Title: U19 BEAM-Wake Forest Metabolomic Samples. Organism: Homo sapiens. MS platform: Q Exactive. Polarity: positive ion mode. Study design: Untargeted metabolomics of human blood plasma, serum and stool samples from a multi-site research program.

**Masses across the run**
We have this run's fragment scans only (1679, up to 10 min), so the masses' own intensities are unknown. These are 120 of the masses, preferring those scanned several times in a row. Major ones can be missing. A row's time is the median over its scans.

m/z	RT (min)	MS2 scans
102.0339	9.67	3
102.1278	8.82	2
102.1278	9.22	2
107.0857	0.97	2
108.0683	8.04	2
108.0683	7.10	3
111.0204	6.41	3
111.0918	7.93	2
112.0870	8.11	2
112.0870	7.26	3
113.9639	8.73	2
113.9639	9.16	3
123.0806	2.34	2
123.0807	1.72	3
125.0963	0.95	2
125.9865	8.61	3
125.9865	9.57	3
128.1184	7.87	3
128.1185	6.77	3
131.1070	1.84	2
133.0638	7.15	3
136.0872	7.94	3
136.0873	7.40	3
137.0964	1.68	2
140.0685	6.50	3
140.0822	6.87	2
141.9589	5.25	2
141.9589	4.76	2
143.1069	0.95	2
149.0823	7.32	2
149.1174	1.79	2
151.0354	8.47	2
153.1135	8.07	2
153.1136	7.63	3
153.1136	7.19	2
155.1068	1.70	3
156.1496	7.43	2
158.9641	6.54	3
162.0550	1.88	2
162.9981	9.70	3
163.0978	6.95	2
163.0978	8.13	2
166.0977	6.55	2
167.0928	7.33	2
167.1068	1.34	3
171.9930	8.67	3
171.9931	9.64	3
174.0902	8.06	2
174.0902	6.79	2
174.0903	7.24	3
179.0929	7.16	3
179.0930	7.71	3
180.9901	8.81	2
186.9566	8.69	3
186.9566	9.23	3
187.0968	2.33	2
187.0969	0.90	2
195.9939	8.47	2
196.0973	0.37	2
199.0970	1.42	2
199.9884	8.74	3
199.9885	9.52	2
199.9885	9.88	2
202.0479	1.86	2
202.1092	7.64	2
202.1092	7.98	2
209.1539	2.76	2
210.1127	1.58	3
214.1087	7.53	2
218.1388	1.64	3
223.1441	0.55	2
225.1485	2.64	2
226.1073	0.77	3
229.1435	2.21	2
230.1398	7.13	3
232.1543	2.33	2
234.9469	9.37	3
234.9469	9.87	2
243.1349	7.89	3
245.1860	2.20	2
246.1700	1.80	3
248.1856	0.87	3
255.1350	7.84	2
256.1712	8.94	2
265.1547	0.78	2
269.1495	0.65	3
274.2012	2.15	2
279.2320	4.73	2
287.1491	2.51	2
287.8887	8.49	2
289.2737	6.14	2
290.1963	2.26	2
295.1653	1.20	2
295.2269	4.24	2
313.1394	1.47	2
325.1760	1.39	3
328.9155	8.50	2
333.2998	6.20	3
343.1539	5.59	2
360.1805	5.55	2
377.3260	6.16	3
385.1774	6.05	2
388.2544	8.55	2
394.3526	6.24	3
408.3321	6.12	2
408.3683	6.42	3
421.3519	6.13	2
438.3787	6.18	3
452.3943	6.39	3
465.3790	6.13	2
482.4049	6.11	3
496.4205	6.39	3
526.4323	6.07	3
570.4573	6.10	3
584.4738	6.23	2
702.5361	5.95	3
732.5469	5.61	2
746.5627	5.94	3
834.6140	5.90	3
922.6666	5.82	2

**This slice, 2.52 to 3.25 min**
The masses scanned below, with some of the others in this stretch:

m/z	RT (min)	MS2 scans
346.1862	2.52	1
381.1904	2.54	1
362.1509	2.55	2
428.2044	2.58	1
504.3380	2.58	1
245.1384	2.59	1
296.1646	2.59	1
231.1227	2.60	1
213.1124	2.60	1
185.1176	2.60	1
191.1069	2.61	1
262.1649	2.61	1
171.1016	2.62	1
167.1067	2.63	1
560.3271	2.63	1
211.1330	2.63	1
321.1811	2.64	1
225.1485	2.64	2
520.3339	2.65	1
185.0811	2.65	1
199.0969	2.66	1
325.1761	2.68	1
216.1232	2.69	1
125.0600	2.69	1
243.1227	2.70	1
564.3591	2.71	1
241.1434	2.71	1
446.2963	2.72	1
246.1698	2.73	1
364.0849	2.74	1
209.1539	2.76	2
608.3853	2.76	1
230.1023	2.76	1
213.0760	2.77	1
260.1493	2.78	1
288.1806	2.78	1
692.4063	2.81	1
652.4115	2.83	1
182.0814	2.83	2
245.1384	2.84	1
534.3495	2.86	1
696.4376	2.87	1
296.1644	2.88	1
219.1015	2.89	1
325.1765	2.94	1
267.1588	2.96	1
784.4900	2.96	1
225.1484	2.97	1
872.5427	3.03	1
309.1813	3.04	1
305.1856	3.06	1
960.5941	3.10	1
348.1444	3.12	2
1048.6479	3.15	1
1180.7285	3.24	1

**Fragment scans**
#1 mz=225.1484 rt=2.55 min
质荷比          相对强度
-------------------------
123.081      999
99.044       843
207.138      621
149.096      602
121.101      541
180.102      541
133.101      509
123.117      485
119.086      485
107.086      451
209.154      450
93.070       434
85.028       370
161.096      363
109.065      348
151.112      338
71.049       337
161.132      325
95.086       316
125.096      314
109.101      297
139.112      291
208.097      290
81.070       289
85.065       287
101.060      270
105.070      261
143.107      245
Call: Composition C13H21O3+; not identified further. Estimated probability 1.00.
Assigned peaks: 207.138 C13H19O2+ loss of H2O | 161.132 C12H17+ loss of CH2O2 + H2O | 161.096 C11H13O+ | 151.112 C10H15O+ loss of C3H6O2 | 149.096 C10H13O+ loss of C3H8O2 | 143.107 C8H15O2+ loss of C5H6O | 139.112 C9H15O+ loss of C4H6O2 | 133.101 C10H13+ loss of C3H8O3 | 125.096 C8H13O+ | 123.117 C9H15+ | 123.081 C8H11O+ | 121.101 C9H13+ | 119.086 C9H11+ | 109.101 C8H13+ | 109.065 C7H9O+ | 107.086 C8H11+ | 105.070 C8H9+ | 101.060 C5H9O2+ | 99.044 C5H7O2+ | 95.086 C7H11+ | 93.070 C7H9+ | 85.065 C5H9O+ | 85.028 C4H5O2+ | 81.070 C6H9+ | 71.049 C4H7O+

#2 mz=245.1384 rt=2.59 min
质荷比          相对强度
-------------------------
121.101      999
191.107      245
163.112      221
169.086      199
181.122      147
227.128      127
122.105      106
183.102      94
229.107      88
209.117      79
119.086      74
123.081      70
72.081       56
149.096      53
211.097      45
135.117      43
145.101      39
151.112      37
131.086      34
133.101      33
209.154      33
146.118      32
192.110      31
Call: C12H21O5+; most likely C12H20O5 as [M+H]+. No structure assigned. Estimated probability 0.96.
Assigned peaks: 229.107 C11H17O5+ loss of CH4 | 227.128 C12H19O4+ loss of H2O | 211.097 C11H15O4+ | 209.117 C12H17O3+ loss of 2 H2O | 191.107 C12H15O2+ loss of 3 H2O | 183.102 C10H15O3+ loss of C2H6O2 | 181.122 C11H17O2+ loss of CH2O2 + H2O | 169.086 C9H13O3+ loss of C3H8O2 | 163.112 C11H15O+ | 149.096 C10H13O+ | 135.117 C10H15+ | 123.081 C8H11O+ | 121.101 C9H13+ | 119.086 C9H11+

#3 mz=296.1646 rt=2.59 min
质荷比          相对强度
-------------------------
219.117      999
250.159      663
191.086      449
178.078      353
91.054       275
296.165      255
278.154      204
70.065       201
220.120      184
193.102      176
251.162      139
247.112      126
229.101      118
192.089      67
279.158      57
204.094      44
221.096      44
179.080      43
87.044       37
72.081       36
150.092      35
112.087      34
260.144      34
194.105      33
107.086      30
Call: C19H22NO2+; most likely C19H21NO2 as [M+H]+. No structure assigned. Estimated probability 0.99.
Ranked candidates for C19H21NO2 [M+H]+: CNCCCC1(C(=O)O)c2ccccc2Cc2ccccc21 (in silico), p=8% | CNCCCC12OC(c3ccccc31)C(O)c1ccccc12, p=6% | none of these, p=86%
Assigned peaks: 296.165 precursor | 278.154 C19H20NO+ loss of H2O | 250.159 C18H20N+ loss of CH2O2 | 247.112 C18H15O+ | 229.101 C18H13+ | 221.096 C16H13O+ loss of C3H9NO | 219.117 C17H15+ loss of C2H7NO2 | 193.102 C15H13+ | 191.086 C15H11+ | 178.078 C14H10+• | 91.054 C7H7+ | 70.065 C4H8N+

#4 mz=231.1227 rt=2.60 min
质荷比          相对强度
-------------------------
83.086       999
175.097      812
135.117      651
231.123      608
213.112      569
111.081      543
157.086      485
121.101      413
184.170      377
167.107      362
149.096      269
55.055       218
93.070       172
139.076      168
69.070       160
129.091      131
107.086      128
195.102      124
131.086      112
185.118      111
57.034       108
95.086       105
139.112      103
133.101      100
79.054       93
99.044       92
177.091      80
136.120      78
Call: C11H19O5+; most likely C11H18O5 as [M+H]+. No structure assigned. Estimated probability 0.87.
Ranked candidates for C11H18O5 [M+H]+: 8-(oxiran-2-ylmethoxy)-8-oxooctanoic acid, O=C(O)CCCCCCC(=O)OCC1CO1, p=20% | none of these, p=80%
Assigned peaks: 231.123 precursor | 213.112 C11H17O4+ loss of H2O | 195.102 C11H15O3+ loss of 2 H2O | 185.118 C10H17O3+ loss of CH2O2 | 177.091 C11H13O2+ loss of 3 H2O | 175.097 C8H15O4+ loss of C3H4O | 167.107 C10H15O2+ loss of CH2O2 + H2O | 157.086 C8H13O3+ loss of C3H6O2 | 149.096 C10H13O+ | 139.112 C9H15O+ loss of C2H4O4 | 139.076 C8H11O2+ loss of C3H8O3 | 135.117 C10H15+ loss of CH4O5 | 133.101 C10H13+ | 131.086 C10H11+ | 129.091 C7H13O2+ | 121.101 C9H13+ | 111.081 C7H11O+ | 107.086 C8H11+ | 99.044 C5H7O2+ | 95.086 C7H11+ | 93.070 C7H9+ | 83.086 C6H11+ | 79.054 C6H7+ | 69.070 C5H9+ | 57.034 C3H5O+ | 55.055 C4H7+

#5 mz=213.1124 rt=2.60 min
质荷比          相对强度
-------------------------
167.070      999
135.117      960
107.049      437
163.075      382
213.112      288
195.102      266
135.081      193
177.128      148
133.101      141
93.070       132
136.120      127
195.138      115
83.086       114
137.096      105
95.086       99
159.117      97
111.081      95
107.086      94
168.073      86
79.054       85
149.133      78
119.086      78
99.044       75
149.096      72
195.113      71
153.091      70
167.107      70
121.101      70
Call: Composition C11H17O4+; not identified further. Estimated probability 0.99.
Assigned peaks: 213.112 precursor | 195.102 C11H15O3+ loss of H2O | 167.107 C10H15O2+ loss of CH2O2 | 167.070 C9H11O3+ loss of C2H6O | 163.075 C10H11O2+ | 153.091 C9H13O2+ loss of C2H4O2 | 149.096 C10H13O+ loss of CH2O2 + H2O | 137.096 C9H13O+ loss of C2H4O3 | 135.117 C10H15+ loss of CH2O4 | 135.081 C9H11O+ loss of C2H6O3 | 133.101 C10H13+ loss of CH4O4 | 121.101 C9H13+ loss of C2H4O4 | 119.086 C9H11+ loss of C2H6O4 | 111.081 C7H11O+ | 107.086 C8H11+ | 107.049 C7H7O+ | 99.044 C5H7O2+ | 95.086 C7H11+ | 93.070 C7H9+ | 83.086 C6H11+ | 79.054 C6H7+

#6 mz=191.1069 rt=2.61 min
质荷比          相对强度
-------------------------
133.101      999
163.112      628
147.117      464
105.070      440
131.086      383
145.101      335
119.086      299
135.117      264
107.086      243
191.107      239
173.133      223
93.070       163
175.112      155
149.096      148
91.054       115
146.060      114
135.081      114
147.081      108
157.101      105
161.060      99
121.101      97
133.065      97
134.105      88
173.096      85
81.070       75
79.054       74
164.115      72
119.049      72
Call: Composition C12H15O2+; not identified further. Estimated probability 1.00.
Assigned peaks: 191.107 precursor | 173.096 C12H13O+ loss of H2O | 163.112 C11H15O+ loss of CO | 161.060 C10H9O2+ loss of C2H6 | 149.096 C10H13O+ loss of C2H2O | 147.117 C11H15+ loss of CO2 | 147.081 C10H11O+ loss of C2H4O | 145.101 C11H13+ loss of CH2O2 | 135.117 C10H15+ loss of C2O2 | 135.081 C9H11O+ loss of C3H4O | 133.101 C10H13+ loss of C2H2O2 | 133.065 C9H9O+ loss of C3H6O | 131.086 C10H11+ loss of C2H4O2 | 121.101 C9H13+ loss of C3H2O2 | 119.086 C9H11+ loss of C3H4O2 | 119.049 C8H7O+ loss of C4H8O | 107.086 C8H11+ loss of C4H4O2 | 105.070 C8H9+ loss of C4H6O2 | 93.070 C7H9+ loss of C5H6O2 | 91.054 C7H7+ | 81.070 C6H9+ | 79.054 C6H7+

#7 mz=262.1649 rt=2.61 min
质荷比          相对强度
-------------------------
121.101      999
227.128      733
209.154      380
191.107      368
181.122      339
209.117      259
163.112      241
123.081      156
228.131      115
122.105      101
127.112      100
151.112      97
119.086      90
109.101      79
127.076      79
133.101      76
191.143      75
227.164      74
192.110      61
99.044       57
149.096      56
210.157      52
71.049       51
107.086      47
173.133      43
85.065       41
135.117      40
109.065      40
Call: Comes out with scan 2, and the two masses fit one molecule, C12H20O5, as [M+H]+ there and [M+NH4]+ here. So this ion is probably C12H24NO5+.
Assigned peaks: 227.128 C12H19O4+ loss of H2O + NH3 | 209.117 C12H17O3+ loss of 2 H2O + NH3 | 191.107 C12H15O2+ | 181.122 C11H17O2+ | 163.112 C11H15O+ | 151.112 C10H15O+ | 149.096 C10H13O+ | 133.101 C10H13+ | 127.112 C8H15O+ | 127.076 C7H11O2+ | 123.081 C8H11O+ | 121.101 C9H13+ | 119.086 C9H11+ | 109.101 C8H13+ | 107.086 C8H11+ | 99.044 C5H7O2+ | 85.065 C5H9O+ | 71.049 C4H7O+

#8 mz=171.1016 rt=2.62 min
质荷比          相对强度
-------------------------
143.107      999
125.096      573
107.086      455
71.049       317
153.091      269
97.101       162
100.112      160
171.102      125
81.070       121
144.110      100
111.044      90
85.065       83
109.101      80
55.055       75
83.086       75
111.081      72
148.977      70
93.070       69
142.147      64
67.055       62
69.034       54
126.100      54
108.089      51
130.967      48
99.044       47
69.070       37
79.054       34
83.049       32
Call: Composition C9H15O3+; not identified further. Estimated probability 1.00.
Assigned peaks: 171.102 precursor | 153.091 C9H13O2+ loss of H2O | 143.107 C8H15O2+ loss of CO | 125.096 C8H13O+ loss of CH2O2 | 111.081 C7H11O+ loss of C2H4O2 | 111.044 C6H7O2+ loss of C3H8O | 109.101 C8H13+ loss of CH2O3 | 107.086 C8H11+ loss of CH2O2 + H2O | 99.044 C5H7O2+ loss of C4H8O | 97.101 C7H13+ loss of C2H2O3 | 93.070 C7H9+ loss of C2H6O3 | 85.065 C5H9O+ loss of C4H6O2 | 83.086 C6H11+ loss of C3H4O3 | 81.070 C6H9+ loss of C3H6O3 | 71.049 C4H7O+ | 69.034 C4H5O+ | 67.055 C5H7+ | 55.055 C4H7+

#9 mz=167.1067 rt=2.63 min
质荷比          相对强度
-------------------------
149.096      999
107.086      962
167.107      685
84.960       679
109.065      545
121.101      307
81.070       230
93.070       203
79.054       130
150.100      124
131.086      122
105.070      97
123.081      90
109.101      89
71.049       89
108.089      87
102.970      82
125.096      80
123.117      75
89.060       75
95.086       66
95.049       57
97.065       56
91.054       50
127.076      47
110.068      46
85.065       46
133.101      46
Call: Composition C10H15O2+; not identified further. Estimated probability 1.00.
Assigned peaks: 167.107 precursor | 149.096 C10H13O+ loss of H2O | 131.086 C10H11+ loss of 2 H2O | 127.076 C7H11O2+ loss of C3H4 | 125.096 C8H13O+ loss of C2H2O | 123.117 C9H15+ loss of CO2 | 123.081 C8H11O+ loss of C2H4O | 121.101 C9H13+ loss of CH2O2 | 109.101 C8H13+ loss of C2H2O2 | 109.065 C7H9O+ loss of C3H6O | 107.086 C8H11+ loss of C2H4O2 | 105.070 C8H9+ loss of C2H6O2 | 97.065 C6H9O+ loss of C4H6O | 95.086 C7H11+ loss of C3H4O2 | 95.049 C6H7O+ loss of C4H8O | 93.070 C7H9+ loss of C3H6O2 | 91.054 C7H7+ loss of C3H8O2 | 85.065 C5H9O+ loss of C5H6O | 81.070 C6H9+ loss of C4H6O2 | 79.054 C6H7+ loss of C4H8O2 | 71.049 C4H7O+ loss of C6H8O

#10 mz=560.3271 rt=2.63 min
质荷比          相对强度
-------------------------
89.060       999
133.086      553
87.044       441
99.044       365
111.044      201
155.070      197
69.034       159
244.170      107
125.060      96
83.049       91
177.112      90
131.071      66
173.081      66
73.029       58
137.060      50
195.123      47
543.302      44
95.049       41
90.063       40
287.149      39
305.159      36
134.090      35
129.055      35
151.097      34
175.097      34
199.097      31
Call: C24H50NO13+; most likely C24H46O13 as [M+NH4]+. No structure assigned. Estimated probability 0.98.
Assigned peaks: 543.302 C24H47O13+ loss of NH3 | 244.170 C16H22NO+ | 195.123 C8H19O5+ | 177.112 C8H17O4+ | 173.081 C8H13O4+ | 155.070 C8H11O3+ | 137.060 C8H9O2+ | 133.086 C6H13O3+ | 131.071 C6H11O3+ | 125.060 C7H9O2+ | 111.044 C6H7O2+ | 99.044 C5H7O2+ | 95.049 C6H7O+ | 89.060 C4H9O2+ | 87.044 C4H7O2+ | 83.049 C5H7O+ | 73.029 C3H5O2+ | 69.034 C4H5O+

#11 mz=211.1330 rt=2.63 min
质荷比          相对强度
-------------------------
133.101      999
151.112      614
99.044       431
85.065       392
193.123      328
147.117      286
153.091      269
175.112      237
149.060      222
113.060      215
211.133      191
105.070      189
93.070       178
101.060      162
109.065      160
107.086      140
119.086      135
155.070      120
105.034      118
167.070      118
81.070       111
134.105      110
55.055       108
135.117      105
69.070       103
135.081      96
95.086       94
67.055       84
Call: Composition C12H19O3+; not identified further. Estimated probability 1.00.
Assigned peaks: 211.133 precursor | 193.123 C12H17O2+ loss of H2O | 175.112 C12H15O+ loss of 2 H2O | 167.070 C9H11O3+ loss of C3H8 | 155.070 C8H11O3+ loss of C4H8 | 153.091 C9H13O2+ loss of C3H6O | 151.112 C10H15O+ loss of C2H4O2 | 149.060 C9H9O2+ | 147.117 C11H15+ loss of CH2O2 + H2O | 135.117 C10H15+ loss of C2H4O3 | 135.081 C9H11O+ loss of C3H8O2 | 133.101 C10H13+ loss of C2H6O3 | 119.086 C9H11+ loss of C3H8O3 | 113.060 C6H9O2+ loss of C6H10O | 109.065 C7H9O+ | 107.086 C8H11+ | 105.070 C8H9+ | 105.034 C7H5O+ | 101.060 C5H9O2+ | 99.044 C5H7O2+ | 95.086 C7H11+ | 93.070 C7H9+ | 85.065 C5H9O+ | 81.070 C6H9+ | 69.070 C5H9+ | 67.055 C5H7+ | 55.055 C4H7+

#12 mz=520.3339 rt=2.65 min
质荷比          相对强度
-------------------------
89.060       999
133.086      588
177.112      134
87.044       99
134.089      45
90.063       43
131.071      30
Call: [M+NH4]+ of undecaethylene glycol (C22H46O12); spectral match. OCCOCCOCCOCCOCCOCCOCCOCCOCCOCCOCCO. Belongs to Organic oxygen compounds > Organooxygen compounds.
Assigned peaks: 177.112 C8H17O4+ (*CCOCCOCCOCCO) | 133.086 C6H13O3+ (*CCOCCOCCO) | 131.071 C6H11O3+ | 89.060 C4H9O2+ (*CCOCCO) | 87.044 C4H7O2+

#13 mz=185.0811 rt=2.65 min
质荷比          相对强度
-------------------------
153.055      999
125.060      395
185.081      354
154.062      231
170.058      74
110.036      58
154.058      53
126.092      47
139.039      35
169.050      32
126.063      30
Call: C9H13O4+; most likely C9H12O4 as [M+H]+. No structure assigned. Estimated probability 0.97.
Ranked candidates for C9H12O4 [M+H]+: 3,4,5-Trimethoxyphenol, COc1cc(O)cc(OC)c1OC, p=28% | 2,4,5-trimethoxyphenol, COc1cc(OC)c(OC)cc1O, p=14% | 2,4,6-Trimethoxyphenol, COc1cc(OC)c(O)c(OC)c1, p=3% | none of these, p=55%
Assigned peaks: 185.081 precursor | 154.062 C8H10O3+• | 153.055 C8H9O3+ loss of CH4O | 125.060 C7H9O2+ loss of C2H4O2

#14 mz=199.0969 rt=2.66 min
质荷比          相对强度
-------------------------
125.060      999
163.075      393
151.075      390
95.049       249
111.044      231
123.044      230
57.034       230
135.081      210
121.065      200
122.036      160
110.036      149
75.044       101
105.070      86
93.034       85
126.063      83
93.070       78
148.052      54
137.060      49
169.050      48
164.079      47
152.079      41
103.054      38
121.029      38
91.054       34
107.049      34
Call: [M+H]+, C10H14O4, COc1ccccc1OCC(O)CO, Guaifenesin [level 2]. Belongs to Phenol ethers.
Assigned peaks: 163.075 C10H11O2+ loss of 2 H2O | 151.075 C9H11O2+ loss of CH4O2 | 137.060 C8H9O2+ (*COc1ccccc1OC) | 135.081 C9H11O+ loss of CH2O2 + H2O | 125.060 C7H9O2+ (*Oc1ccccc1OC) | 123.044 C7H7O2+ (*Oc1ccccc1OC) | 122.036 C7H6O2+• | 121.065 C8H9O+ loss of C2H6O3 | 121.029 C7H5O2+ | 111.044 C6H7O2+ loss of C4H8O2 | 110.036 C6H6O2+• | 107.049 C7H7O+ (*c1ccccc1OC) | 105.070 C8H9+ loss of C2H6O4 | 103.054 C8H7+ | 95.049 C6H7O+ | 93.070 C7H9+ | 93.034 C6H5O+ | 91.054 C7H7+ | 75.044 C3H7O2+ | 57.034 C3H5O+

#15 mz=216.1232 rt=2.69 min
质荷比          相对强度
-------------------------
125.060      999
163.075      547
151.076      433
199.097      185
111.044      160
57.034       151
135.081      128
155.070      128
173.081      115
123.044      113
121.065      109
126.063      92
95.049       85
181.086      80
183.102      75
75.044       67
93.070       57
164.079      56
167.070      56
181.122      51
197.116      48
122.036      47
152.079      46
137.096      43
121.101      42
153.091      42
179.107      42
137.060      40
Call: C10H18NO4+; most likely C10H14O4 as [M+NH4]+. No structure assigned. Estimated probability 0.97. Class: Phenol ethers.
Ranked candidates for C10H14O4 [M+NH4]+: Guaifenesin, COc1ccccc1OCC(O)CO, p=13% | none of these, p=87%
Assigned peaks: 199.097 C10H15O4+ loss of NH3 | 181.086 C10H13O3+ loss of H2O + NH3 | 173.081 C8H13O4+ loss of C2H5N | 167.070 C9H11O3+ | 163.075 C10H11O2+ loss of 2 H2O + NH3 | 155.070 C8H11O3+ loss of C2H7NO | 153.091 C9H13O2+ loss of CH5NO2 | 151.076 C9H11O2+ | 137.096 C9H13O+ loss of CH5NO3 | 137.060 C8H9O2+ | 135.081 C9H11O+ | 125.060 C7H9O2+ loss of C3H9NO2 | 123.044 C7H7O2+ | 121.101 C9H13+ loss of CH5NO4 | 121.065 C8H9O+ | 111.044 C6H7O2+ | 95.049 C6H7O+ | 93.070 C7H9+ | 75.044 C3H7O2+ | 57.034 C3H5O+

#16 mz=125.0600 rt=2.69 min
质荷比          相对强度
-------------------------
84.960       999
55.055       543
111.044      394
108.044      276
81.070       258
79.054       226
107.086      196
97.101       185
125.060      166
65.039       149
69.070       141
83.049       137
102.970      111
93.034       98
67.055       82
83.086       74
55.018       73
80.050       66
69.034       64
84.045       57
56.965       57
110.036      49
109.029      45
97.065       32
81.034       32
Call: Composition C7H9O2+; not identified further. Estimated probability 1.00.
Assigned peaks: 125.060 precursor | 111.044 C6H7O2+ loss of CH2 | 109.029 C6H5O2+ loss of CH4 | 93.034 C6H5O+ loss of CH4O | 83.049 C5H7O+ loss of C2H2O | 81.070 C6H9+ loss of CO2 | 79.054 C6H7+ loss of CH2O2 | 69.070 C5H9+ loss of C2O2 | 69.034 C4H5O+ loss of C3H4O | 67.055 C5H7+ loss of C2H2O2 | 65.039 C5H5+ loss of C2H4O2 | 55.055 C4H7+ loss of C3H2O2 | 55.018 C3H3O+ loss of C4H6O

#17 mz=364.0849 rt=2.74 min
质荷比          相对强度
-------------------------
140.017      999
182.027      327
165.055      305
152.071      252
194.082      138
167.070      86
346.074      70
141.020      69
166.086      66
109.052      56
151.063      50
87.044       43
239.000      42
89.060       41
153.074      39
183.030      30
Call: C17H18NO6S+; most likely C17H17NO6S as [M+H]+. No structure assigned. Estimated probability 0.93.
Assigned peaks: 346.074 C17H16NO5S+ loss of H2O | 239.000 C10H7O5S+ | 194.082 C10H12NO3+ | 182.027 C8H8NO2S+ | 167.070 C9H11O3+ | 166.086 C9H12NO2+ | 165.055 C9H9O3+ | 152.071 C8H10NO2+ | 140.017 C6H6NOS+ | 89.060 C4H9O2+ | 87.044 C4H7O2+

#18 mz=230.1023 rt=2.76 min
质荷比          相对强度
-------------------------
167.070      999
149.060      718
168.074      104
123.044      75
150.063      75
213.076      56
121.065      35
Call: C10H16NO5+; most likely C10H12O5 as [M+NH4]+. No structure assigned. Estimated probability 0.98.
Assigned peaks: 213.076 C10H13O5+ loss of NH3 | 167.070 C9H11O3+ loss of CH5NO2 | 149.060 C9H9O2+ | 123.044 C7H7O2+

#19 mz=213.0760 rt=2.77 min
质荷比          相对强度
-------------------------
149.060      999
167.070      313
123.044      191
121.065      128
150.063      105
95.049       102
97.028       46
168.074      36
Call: Appears at about the same time as scan 18, and together they fit one molecule, C10H12O5, as [M+NH4]+ there and [M+H]+ here. That would make the ion C10H13O5+.
Assigned peaks: 167.070 C9H11O3+ loss of CH2O2 | 149.060 C9H9O2+ loss of CH2O2 + H2O | 123.044 C7H7O2+ loss of C3H6O3 | 121.065 C8H9O+ loss of C2H4O4 | 97.028 C5H5O2+ | 95.049 C6H7O+

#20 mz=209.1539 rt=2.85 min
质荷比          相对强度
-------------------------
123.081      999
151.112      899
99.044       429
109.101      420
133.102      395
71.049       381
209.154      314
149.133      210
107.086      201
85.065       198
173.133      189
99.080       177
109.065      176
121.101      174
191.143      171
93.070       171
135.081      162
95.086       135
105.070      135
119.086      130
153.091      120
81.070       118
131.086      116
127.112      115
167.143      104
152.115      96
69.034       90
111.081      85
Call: Composition C13H21O2+; not identified further. Estimated probability 1.00.
Assigned peaks: 209.154 precursor | 191.143 C13H19O+ loss of H2O | 173.133 C13H17+ loss of 2 H2O | 167.143 C11H19O+ loss of C2H2O | 153.091 C9H13O2+ loss of C4H8 | 151.112 C10H15O+ loss of C3H6O | 149.133 C11H17+ loss of C2H4O2 | 135.081 C9H11O+ loss of C4H10O | 133.102 C10H13+ loss of C3H8O2 | 131.086 C10H11+ | 127.112 C8H15O+ loss of C5H6O | 123.081 C8H11O+ loss of C5H10O | 121.101 C9H13+ loss of C4H8O2 | 119.086 C9H11+ loss of C4H10O2 | 111.081 C7H11O+ loss of C6H10O | 109.101 C8H13+ | 109.065 C7H9O+ | 107.086 C8H11+ | 105.070 C8H9+ | 99.080 C6H11O+ | 99.044 C5H7O2+ | 95.086 C7H11+ | 93.070 C7H9+ | 85.065 C5H9O+ | 81.070 C6H9+ | 71.049 C4H7O+ | 69.034 C4H5O+

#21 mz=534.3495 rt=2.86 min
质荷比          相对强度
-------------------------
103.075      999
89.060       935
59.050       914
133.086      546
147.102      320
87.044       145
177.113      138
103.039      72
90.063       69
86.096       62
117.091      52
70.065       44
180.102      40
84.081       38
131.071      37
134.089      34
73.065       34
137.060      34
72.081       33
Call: [M+NH4]+ of C23H48O12, probably COCCOCCOCCOCCOCCOCCOCCOCCOCCOCCOCCO. Estimated probability 0.72. Class: Organooxygen compounds.
Ranked candidates for C23H48O12 [M+NH4]+: COCCOCCOCCOCCOCCOCCOCCOCCOCCOCCOCCO, p=72% | none of these, p=28%
Assigned peaks: 177.113 C8H17O4+ | 147.102 C7H15O3+ (*CCOCCOCCOC) | 133.086 C6H13O3+ | 117.091 C6H13O2+ | 103.075 C5H11O2+ (*CCOCCOC) | 103.039 C4H7O3+ | 89.060 C4H9O2+ | 87.044 C4H7O2+ | 59.050 C3H7O+

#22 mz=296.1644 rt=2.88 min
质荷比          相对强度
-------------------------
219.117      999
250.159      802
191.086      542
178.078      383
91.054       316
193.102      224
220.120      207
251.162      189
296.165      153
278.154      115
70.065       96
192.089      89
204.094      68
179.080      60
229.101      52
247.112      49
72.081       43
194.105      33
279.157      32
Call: C19H22NO2+; most likely C19H21NO2 as [M+H]+. No structure assigned. Estimated probability 0.99.
Ranked candidates for C19H21NO2 [M+H]+: CNCCCC1(C(=O)O)c2ccccc2Cc2ccccc21 (in silico), p=8% | CNCCCC12OC(c3ccccc31)C(O)c1ccccc12, p=6% | none of these, p=86%
Assigned peaks: 296.165 precursor | 278.154 C19H20NO+ loss of H2O | 250.159 C18H20N+ loss of CH2O2 | 247.112 C18H15O+ | 229.101 C18H13+ | 219.117 C17H15+ loss of C2H7NO2 | 193.102 C15H13+ | 191.086 C15H11+ | 178.078 C14H10+• | 91.054 C7H7+ | 72.081 C4H10N+ | 70.065 C4H8N+

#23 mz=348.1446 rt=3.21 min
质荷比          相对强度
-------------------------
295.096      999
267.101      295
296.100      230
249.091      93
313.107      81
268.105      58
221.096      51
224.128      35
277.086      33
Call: C18H22NO6+; most likely C18H18O6 as [M+NH4]+. No structure assigned. Estimated probability 0.98.
Assigned peaks: 313.107 C18H17O5+ loss of H2O + NH3 | 295.096 C18H15O4+ loss of 2 H2O + NH3 | 267.101 C17H15O3+ | 249.091 C17H13O2+ | 221.096 C16H13O+

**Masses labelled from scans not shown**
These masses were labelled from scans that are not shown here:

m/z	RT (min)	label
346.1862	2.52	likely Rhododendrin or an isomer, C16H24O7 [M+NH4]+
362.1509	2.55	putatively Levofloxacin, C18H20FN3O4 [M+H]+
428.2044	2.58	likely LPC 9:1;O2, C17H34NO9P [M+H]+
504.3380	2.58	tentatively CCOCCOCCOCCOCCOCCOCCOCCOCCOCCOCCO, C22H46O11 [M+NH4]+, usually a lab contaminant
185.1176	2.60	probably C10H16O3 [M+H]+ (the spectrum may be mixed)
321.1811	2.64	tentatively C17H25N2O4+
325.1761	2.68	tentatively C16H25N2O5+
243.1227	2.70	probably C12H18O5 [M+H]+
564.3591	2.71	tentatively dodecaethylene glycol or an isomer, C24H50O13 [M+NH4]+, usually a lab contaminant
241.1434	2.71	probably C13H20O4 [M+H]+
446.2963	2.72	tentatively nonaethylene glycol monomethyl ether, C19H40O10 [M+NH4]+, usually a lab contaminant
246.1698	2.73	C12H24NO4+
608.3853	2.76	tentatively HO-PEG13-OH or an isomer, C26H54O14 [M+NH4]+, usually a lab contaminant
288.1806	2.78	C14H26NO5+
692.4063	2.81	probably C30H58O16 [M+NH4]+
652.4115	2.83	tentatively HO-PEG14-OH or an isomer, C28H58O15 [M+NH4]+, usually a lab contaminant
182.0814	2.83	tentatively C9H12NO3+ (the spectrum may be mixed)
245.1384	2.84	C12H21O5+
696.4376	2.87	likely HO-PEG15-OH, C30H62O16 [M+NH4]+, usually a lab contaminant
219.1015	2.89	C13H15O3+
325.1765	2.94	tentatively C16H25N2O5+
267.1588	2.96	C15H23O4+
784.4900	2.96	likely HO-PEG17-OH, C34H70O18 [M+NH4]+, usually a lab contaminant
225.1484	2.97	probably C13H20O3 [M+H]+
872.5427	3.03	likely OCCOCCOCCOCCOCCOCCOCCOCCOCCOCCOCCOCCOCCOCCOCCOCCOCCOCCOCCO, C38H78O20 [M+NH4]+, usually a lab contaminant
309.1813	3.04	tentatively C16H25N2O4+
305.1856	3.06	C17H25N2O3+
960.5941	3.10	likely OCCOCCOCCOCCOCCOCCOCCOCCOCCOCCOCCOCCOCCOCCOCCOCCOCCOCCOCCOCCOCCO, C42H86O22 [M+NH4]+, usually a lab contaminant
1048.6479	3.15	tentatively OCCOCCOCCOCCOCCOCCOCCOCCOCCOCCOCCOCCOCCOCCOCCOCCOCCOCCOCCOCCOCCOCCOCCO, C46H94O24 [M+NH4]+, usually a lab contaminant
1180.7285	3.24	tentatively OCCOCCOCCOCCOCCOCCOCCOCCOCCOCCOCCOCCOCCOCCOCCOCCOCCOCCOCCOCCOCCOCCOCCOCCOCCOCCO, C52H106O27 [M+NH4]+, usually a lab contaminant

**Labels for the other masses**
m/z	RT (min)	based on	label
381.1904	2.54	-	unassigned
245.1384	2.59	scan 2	probably C12H20O5 [M+H]+
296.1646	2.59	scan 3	probably C19H21NO2 [M+H]+
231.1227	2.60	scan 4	probably C11H18O5 [M+H]+
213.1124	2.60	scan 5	C11H17O4+
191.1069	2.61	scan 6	C12H15O2+
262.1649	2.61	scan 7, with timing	probably [M+NH4]+ of the molecule that gives 245.1384 (C12H20O5)
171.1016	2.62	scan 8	C9H15O3+
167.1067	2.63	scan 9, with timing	probably [M+H-H2O]+ of the molecule that gives 185.1176 (C10H16O3)
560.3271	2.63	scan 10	probably C24H46O13 [M+NH4]+
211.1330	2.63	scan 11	C12H19O3+
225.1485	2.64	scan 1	C13H21O3+
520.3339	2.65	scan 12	putatively undecaethylene glycol, C22H46O12 [M+NH4]+, usually a lab contaminant
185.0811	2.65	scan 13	probably C9H12O4 [M+H]+
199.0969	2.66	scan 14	putatively Guaifenesin, C10H14O4 [M+H]+
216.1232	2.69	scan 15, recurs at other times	probably C10H14O4 [M+NH4]+ (perhaps background, or a peak's tail)
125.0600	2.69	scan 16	C7H9O2+
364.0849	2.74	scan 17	probably C17H17NO6S [M+H]+
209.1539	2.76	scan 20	C13H21O2+
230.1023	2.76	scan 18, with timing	probably [M+NH4]+ of the molecule that gives 213.0760 (C10H12O5)
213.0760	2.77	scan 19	probably C10H12O5 [M+H]+
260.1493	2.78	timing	probably [M+NH4]+ of the molecule that gives 243.1227 (C12H18O5)
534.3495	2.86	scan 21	likely COCCOCCOCCOCCOCCOCCOCCOCCOCCOCCOCCO, C23H48O12 [M+NH4]+, usually a lab contaminant
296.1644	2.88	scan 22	probably C19H21NO2 [M+H]+
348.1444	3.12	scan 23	probably C18H18O6 [M+NH4]+

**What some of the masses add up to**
- At 2.59 min, 2 masses probably come from one molecule, C12H20O5: 245.1384 [M+H]+ and 262.1649 [M+NH4]+.
- At 2.60 min, 2 masses probably come from one molecule, C10H16O3: 185.1176 [M+H]+ and 167.1067 [M+H-H2O]+.
- At 2.70 min, 2 masses probably come from one molecule, C12H18O5: 243.1227 [M+H]+ and 260.1493 [M+NH4]+.
- At 2.77 min, 2 masses probably come from one molecule, C10H12O5: 213.0760 [M+H]+ and 230.1023 [M+NH4]+.